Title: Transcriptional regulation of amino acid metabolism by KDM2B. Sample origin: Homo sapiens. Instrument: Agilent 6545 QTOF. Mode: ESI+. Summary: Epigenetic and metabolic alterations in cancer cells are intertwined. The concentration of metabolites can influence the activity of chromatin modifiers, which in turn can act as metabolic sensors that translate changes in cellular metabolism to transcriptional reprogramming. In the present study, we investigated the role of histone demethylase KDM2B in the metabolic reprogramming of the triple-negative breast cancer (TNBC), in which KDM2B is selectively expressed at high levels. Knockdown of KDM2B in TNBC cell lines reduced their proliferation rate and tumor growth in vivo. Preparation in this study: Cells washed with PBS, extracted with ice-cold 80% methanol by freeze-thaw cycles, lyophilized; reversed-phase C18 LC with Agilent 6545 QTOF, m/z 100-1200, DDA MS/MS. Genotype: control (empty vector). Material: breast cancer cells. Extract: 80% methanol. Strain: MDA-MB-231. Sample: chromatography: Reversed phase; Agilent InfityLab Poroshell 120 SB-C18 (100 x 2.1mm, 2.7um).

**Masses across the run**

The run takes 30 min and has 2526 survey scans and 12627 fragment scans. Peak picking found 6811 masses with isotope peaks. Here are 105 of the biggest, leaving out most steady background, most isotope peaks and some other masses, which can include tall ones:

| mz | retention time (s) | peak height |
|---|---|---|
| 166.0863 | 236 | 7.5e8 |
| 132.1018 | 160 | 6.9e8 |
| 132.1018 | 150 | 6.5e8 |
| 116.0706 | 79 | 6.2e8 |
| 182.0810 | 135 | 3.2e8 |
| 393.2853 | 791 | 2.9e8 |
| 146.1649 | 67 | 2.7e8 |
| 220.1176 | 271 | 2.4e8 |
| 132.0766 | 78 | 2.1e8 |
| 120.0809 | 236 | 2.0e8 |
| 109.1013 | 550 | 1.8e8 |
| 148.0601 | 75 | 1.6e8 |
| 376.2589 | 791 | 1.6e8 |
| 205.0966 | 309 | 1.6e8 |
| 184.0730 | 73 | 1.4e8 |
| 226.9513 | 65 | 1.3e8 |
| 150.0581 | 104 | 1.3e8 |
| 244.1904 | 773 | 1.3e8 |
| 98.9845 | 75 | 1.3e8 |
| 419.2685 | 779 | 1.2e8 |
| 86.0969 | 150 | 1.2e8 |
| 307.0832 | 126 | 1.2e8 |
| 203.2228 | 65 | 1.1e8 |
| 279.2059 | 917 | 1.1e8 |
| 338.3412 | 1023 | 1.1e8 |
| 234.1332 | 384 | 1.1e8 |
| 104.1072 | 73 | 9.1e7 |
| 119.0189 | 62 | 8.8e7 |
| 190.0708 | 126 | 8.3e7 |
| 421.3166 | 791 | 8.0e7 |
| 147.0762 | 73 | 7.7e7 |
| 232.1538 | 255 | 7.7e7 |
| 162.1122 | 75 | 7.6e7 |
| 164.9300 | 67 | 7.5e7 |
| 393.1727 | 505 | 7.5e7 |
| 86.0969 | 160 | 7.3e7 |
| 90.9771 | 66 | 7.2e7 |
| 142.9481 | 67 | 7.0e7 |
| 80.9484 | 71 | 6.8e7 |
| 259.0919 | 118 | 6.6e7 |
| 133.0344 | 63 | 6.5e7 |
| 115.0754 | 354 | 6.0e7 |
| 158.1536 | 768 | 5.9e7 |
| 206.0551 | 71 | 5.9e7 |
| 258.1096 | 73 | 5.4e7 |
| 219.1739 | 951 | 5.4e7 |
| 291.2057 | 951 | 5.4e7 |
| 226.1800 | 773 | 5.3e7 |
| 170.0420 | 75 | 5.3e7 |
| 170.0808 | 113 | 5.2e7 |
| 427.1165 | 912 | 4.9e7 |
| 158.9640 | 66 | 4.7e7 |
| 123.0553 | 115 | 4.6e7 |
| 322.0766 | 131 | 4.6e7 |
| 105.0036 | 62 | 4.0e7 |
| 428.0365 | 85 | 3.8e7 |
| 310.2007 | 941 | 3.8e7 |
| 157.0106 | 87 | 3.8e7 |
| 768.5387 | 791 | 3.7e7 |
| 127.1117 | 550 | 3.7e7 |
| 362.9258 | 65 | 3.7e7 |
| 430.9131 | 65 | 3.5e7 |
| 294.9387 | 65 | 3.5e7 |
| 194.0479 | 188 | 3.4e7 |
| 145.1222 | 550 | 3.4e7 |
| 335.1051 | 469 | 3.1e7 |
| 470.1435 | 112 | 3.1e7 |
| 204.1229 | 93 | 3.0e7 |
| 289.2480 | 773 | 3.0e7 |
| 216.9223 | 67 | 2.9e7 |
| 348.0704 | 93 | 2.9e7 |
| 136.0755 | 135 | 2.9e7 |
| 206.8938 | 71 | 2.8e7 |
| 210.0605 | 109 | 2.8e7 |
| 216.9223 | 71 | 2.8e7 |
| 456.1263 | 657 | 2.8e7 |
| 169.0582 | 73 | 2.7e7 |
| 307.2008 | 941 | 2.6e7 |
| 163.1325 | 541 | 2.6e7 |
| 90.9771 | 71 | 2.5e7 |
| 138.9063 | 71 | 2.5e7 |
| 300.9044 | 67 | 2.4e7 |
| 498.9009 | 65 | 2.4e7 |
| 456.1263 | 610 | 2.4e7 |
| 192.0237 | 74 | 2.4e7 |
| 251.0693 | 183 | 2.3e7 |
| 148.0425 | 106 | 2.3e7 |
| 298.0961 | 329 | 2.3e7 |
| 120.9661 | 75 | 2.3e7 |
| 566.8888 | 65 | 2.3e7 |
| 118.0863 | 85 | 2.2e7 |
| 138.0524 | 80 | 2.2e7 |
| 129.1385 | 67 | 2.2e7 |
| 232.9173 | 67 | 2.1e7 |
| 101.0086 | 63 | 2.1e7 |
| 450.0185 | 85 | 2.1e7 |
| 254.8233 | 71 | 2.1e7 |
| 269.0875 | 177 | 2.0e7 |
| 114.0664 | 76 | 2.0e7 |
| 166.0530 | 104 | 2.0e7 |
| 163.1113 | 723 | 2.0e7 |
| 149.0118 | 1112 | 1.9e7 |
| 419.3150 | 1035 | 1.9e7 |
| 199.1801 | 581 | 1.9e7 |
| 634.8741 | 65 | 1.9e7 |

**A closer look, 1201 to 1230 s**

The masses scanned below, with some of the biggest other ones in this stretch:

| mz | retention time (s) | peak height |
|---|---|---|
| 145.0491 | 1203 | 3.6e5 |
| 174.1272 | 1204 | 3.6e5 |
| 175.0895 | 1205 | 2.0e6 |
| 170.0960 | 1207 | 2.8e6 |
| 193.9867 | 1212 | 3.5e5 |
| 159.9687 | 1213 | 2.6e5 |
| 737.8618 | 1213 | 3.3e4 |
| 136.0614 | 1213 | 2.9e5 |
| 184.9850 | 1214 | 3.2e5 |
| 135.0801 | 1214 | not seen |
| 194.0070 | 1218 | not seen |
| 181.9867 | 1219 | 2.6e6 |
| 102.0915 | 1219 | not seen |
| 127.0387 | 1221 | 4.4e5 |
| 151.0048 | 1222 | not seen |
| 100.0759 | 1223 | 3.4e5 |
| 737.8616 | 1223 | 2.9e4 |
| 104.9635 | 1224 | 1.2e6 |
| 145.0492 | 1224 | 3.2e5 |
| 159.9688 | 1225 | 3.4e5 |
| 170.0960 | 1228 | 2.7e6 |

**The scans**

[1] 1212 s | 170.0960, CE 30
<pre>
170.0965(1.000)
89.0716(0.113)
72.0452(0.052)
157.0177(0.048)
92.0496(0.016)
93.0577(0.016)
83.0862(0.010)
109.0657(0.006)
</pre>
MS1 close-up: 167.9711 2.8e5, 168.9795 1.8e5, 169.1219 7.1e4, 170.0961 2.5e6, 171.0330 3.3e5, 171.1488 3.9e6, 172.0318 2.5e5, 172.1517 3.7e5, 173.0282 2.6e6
Ion formula C12H12N+; adduct and structure open.

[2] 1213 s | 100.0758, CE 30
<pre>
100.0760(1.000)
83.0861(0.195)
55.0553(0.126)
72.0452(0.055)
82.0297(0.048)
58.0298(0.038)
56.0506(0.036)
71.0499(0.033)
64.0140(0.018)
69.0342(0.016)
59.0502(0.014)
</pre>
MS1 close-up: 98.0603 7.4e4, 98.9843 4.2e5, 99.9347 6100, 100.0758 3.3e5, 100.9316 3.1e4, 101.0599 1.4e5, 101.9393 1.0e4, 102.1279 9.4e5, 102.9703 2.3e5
Losses from the precursor: C2H4 to 72.0452, C3H6 to 58.0298, CH3NO to 55.0553. Small ions: 72.0452 C3H6NO+, 71.0499 C4H7O+, 69.0342 C4H5O+. No formula scored well. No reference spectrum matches.

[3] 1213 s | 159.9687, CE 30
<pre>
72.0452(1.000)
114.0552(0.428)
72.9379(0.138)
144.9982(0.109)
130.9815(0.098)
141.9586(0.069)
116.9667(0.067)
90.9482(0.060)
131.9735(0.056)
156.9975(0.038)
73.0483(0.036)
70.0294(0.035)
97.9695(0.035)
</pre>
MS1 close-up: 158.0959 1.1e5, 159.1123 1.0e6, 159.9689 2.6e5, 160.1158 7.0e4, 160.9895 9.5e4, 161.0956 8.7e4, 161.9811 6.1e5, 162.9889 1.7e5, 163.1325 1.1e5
Reads as inorganic or metal-containing ion. A better scan would help confirm this.

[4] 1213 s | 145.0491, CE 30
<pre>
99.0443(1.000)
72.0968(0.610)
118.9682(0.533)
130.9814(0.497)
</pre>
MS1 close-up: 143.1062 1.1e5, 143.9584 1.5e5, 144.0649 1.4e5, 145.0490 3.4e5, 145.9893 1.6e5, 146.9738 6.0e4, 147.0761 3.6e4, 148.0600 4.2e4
Ion formula C6H9O4+; adduct and structure open. Possibly formed in the source. Some main peaks are unassigned, so the spectrum may be mixed.

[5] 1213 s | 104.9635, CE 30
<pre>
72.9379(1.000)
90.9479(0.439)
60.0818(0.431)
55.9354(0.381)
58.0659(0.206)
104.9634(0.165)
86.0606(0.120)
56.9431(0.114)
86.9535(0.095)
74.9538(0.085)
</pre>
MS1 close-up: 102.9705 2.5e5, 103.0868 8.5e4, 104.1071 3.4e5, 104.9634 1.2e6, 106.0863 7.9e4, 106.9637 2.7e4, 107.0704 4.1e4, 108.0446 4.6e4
Likely iron adduct ion: FeCH5O2+.

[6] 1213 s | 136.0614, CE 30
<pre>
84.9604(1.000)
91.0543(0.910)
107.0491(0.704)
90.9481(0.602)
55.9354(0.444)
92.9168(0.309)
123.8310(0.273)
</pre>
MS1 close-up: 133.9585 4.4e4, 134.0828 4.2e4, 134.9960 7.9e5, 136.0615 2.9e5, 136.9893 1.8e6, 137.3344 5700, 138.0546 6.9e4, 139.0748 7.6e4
Ion formula probably C5H6N5+.

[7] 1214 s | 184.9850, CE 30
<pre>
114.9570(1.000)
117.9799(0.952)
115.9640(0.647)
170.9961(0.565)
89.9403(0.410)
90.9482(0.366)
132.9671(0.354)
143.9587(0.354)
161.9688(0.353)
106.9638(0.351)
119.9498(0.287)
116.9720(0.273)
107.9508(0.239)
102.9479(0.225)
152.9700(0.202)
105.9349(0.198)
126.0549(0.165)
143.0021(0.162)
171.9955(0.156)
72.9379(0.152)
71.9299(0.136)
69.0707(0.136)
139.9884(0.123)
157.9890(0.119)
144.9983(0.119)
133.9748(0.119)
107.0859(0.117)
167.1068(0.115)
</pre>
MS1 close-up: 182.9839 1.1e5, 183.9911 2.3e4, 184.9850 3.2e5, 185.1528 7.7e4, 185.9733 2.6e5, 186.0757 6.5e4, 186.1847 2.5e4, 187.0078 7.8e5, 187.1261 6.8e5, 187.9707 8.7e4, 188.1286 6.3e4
Reads as inorganic or metal-containing ion.

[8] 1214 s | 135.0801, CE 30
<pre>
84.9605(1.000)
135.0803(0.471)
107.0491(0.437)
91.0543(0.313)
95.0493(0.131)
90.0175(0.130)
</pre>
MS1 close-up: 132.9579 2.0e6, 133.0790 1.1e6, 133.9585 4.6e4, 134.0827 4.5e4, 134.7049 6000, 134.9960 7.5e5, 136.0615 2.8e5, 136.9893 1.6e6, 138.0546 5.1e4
Ion formula C9H11O+; adduct and structure open.

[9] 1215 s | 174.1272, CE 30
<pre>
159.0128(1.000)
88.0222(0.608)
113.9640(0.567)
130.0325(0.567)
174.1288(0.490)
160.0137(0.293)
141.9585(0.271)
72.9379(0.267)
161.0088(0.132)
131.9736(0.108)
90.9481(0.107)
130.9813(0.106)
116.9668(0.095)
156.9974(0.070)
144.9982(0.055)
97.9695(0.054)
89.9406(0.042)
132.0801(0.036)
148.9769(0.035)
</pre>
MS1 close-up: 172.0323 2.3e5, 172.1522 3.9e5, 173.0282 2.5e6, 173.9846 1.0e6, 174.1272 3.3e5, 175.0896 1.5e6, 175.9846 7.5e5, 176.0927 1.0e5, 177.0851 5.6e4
Ion formula probably C12H16N+. This spectrum alone may not be enough to confirm it. Some main peaks are unassigned, so the spectrum may be mixed. The spectrum may be mixed.

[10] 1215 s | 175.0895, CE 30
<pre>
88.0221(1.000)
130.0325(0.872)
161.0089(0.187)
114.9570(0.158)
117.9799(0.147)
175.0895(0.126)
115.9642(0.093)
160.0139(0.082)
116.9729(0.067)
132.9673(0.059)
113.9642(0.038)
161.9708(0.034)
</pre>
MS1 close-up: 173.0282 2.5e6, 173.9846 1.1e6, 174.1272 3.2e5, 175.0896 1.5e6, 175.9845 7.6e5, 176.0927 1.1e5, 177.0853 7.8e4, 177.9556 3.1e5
Ion C7H15N2OS+, likely [M+H]+ of C7H14N2OS; structure open.
Assigned peaks:
175.0895: C7H15N2OS+ precursor
130.0325: C5H8NOS+ (C2H7N lost)
88.0221: C3H6NS+ (C4H9NO lost)
Candidates for C7H14N2OS [M+H]+, with the chance of each:
N,N-dimethylmorpholine-4-carbothioamide, CN(C)C(=S)N1CCOCC1, p=36%
not listed, p=64%

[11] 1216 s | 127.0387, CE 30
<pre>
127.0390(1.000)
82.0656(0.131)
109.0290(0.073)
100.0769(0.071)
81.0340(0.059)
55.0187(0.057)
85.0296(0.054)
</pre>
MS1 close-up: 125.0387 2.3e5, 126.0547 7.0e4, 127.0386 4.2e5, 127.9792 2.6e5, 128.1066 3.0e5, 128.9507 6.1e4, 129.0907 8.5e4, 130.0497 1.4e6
Ion formula C6H7O3+; adduct and structure open. Likely class: Pyrans.
Assigned peaks:
127.0390: C6H7O3+ precursor
109.0290: C6H5O2+ (H2O lost)
85.0296: C4H5O2+ (C2H2O lost)
81.0340: C5H5O+ (CH2O2 lost)
55.0187: C3H3O+ (C3H4O2 lost)

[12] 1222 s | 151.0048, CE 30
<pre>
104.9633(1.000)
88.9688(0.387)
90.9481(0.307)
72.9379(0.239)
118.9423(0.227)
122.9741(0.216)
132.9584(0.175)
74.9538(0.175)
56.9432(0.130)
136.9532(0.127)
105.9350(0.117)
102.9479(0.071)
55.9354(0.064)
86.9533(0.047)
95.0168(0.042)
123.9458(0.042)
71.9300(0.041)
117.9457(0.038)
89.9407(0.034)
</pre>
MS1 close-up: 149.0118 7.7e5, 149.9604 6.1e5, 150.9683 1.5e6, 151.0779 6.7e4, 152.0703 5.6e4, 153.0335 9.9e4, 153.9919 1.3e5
Reads as inorganic or metal-containing ion.

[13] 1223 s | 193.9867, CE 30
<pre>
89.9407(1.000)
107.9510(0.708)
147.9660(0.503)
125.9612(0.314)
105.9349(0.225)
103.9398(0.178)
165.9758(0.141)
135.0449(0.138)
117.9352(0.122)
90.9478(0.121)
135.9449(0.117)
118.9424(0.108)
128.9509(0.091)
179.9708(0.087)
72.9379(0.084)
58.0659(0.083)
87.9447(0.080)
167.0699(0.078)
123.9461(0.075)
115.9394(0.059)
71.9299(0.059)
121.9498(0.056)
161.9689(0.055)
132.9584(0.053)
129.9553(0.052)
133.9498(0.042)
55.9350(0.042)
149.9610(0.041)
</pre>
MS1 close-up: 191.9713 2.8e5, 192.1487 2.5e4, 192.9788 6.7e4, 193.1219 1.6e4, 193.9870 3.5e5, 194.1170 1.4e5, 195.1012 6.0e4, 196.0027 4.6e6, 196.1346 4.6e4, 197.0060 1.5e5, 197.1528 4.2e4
Reads as inorganic or metal-containing ion.

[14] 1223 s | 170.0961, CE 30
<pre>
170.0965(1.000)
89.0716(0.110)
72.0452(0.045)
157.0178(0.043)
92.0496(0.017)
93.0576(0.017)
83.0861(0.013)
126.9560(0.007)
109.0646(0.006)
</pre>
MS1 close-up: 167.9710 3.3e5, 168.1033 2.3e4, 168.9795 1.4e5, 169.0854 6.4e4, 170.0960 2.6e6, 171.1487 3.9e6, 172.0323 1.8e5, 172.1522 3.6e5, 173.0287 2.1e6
Ion formula C12H12N+; adduct and structure open.

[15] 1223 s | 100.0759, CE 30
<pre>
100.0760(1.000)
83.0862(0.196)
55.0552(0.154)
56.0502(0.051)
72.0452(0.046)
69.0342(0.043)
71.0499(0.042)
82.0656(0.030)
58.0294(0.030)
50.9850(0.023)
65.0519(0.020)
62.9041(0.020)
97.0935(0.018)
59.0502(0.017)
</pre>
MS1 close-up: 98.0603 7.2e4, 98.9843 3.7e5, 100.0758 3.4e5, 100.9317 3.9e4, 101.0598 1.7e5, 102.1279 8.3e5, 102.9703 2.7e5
Ion formula probably C5H10NO+.
Assigned peaks:
100.0760: C5H10NO+ precursor
82.0656: C5H8N+ (H2O lost)
72.0452: C3H6NO+ (C2H4 lost)
71.0499: C4H7O+ (CH3N lost)
69.0342: C4H5O+ (CH5N lost)
59.0502: C3H7O+ (C2H3N lost)
58.0294: C2H4NO+ (C3H6 lost)
56.0502: C3H6N+ (C2H4O lost)
55.0552: C4H7+ (CH3NO lost)

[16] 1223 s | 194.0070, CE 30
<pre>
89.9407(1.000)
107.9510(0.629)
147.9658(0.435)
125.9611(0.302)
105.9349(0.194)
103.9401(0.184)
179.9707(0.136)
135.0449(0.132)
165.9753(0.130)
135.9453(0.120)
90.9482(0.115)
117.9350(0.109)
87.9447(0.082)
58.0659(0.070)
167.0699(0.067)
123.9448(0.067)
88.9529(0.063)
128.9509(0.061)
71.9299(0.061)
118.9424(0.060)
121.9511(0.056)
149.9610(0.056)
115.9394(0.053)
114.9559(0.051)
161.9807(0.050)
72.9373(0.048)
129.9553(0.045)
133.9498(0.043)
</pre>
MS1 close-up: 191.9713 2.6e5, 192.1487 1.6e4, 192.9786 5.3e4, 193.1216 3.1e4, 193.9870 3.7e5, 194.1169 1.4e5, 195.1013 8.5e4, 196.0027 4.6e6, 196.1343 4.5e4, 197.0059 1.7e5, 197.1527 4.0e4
Reads as inorganic or metal-containing ion.

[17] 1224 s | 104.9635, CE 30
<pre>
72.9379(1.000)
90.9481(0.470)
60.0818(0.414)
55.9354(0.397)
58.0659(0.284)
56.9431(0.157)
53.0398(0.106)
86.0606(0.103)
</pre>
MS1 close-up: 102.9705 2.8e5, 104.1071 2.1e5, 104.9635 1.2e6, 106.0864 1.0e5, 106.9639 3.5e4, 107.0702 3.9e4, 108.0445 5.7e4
Likely iron adduct ion: FeCH5O2+.

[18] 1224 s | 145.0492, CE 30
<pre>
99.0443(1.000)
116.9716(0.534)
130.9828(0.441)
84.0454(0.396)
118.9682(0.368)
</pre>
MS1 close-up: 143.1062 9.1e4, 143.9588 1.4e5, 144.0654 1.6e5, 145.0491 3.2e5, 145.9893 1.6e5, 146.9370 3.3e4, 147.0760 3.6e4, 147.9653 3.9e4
Ion formula C6H9O4+; adduct and structure open. Possibly formed in the source.

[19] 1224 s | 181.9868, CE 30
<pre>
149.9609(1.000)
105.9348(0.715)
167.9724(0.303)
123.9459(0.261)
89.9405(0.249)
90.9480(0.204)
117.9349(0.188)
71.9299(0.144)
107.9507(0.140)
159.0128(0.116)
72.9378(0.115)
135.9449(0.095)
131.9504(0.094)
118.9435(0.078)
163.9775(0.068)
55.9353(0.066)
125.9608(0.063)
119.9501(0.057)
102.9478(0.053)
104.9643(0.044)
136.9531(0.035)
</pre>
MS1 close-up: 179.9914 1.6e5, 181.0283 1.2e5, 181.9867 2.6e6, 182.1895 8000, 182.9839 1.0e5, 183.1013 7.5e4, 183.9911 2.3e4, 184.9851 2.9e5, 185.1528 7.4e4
Reads as inorganic or metal-containing ion.

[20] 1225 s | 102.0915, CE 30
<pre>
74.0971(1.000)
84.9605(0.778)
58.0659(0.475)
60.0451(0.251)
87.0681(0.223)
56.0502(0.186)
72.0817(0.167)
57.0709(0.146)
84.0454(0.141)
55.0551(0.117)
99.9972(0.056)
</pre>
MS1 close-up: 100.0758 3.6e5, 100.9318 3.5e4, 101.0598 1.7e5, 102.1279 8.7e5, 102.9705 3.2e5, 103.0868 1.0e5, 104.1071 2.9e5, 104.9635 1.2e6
Ion formula probably C5H12NO+.
Assigned peaks:
74.0971: C4H12N+ (CO lost)
72.0817: C4H10N+ (CH2O lost)
60.0451: C2H6NO+ (C3H6 lost)
58.0659: C3H8N+ (C2H4O lost)
57.0709: C4H9+ (CH3NO lost)
56.0502: C3H6N+ (C2H6O lost)
55.0551: C4H7+ (CH5NO lost)

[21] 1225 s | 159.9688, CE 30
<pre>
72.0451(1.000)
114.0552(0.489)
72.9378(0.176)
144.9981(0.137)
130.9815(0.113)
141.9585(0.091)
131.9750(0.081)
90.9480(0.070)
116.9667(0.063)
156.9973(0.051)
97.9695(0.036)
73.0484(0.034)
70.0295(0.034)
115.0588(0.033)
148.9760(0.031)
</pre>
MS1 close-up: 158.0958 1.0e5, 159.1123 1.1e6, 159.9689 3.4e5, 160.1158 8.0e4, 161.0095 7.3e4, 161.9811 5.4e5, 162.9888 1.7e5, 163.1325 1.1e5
Reads as inorganic or metal-containing ion. A better scan would help confirm this.

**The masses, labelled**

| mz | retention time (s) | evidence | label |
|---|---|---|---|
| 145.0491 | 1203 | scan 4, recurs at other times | probably C6H9O4+ (the spectrum may be mixed) (perhaps background, or a peak's tail) |
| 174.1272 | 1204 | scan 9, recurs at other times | tentatively C12H16N+ (the spectrum may be mixed) (perhaps background, or a peak's tail) |
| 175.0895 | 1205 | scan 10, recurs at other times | probably C7H14N2OS [M+H]+ (perhaps background, or a peak's tail) |
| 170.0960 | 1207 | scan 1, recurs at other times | probably C12H12N+ (perhaps background, or a peak's tail) |
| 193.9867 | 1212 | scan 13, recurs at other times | probably an inorganic or metal-containing ion (perhaps background, or a peak's tail) |
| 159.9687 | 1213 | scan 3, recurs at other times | probably an inorganic or metal-containing ion (perhaps background, or a peak's tail) |
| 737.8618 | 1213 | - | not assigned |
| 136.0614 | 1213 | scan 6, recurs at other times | tentatively C5H6N5+ (perhaps background, or a peak's tail) |
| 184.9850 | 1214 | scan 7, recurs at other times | probably an inorganic or metal-containing ion (perhaps background, or a peak's tail) |
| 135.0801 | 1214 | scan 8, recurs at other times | probably C9H11O+ (not in the survey scan, so doubtful) (perhaps background, or a peak's tail) |
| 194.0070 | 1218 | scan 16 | probably an inorganic or metal-containing ion (not in the survey scan, so doubtful) |
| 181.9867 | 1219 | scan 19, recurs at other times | probably an inorganic or metal-containing ion (perhaps background, or a peak's tail) |
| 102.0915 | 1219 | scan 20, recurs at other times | tentatively C5H12NO+ (not in the survey scan, so doubtful) (perhaps background, or a peak's tail) |
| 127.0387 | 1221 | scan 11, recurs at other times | C6H7O3+ (perhaps background, or a peak's tail) |
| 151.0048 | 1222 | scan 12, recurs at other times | probably an inorganic or metal-containing ion (not in the survey scan, so doubtful) (perhaps background, or a peak's tail) |
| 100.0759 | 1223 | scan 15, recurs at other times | tentatively C5H10NO+ (perhaps background, or a peak's tail) |
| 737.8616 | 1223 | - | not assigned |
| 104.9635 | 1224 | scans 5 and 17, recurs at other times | probably an iron adduct ion (perhaps background, or a peak's tail) |
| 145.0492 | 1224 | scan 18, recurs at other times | probably C6H9O4+ (perhaps background, or a peak's tail) |
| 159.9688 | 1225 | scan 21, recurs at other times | probably an inorganic or metal-containing ion (perhaps background, or a peak's tail) |
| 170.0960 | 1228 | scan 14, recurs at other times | probably C12H12N+ (perhaps background, or a peak's tail) |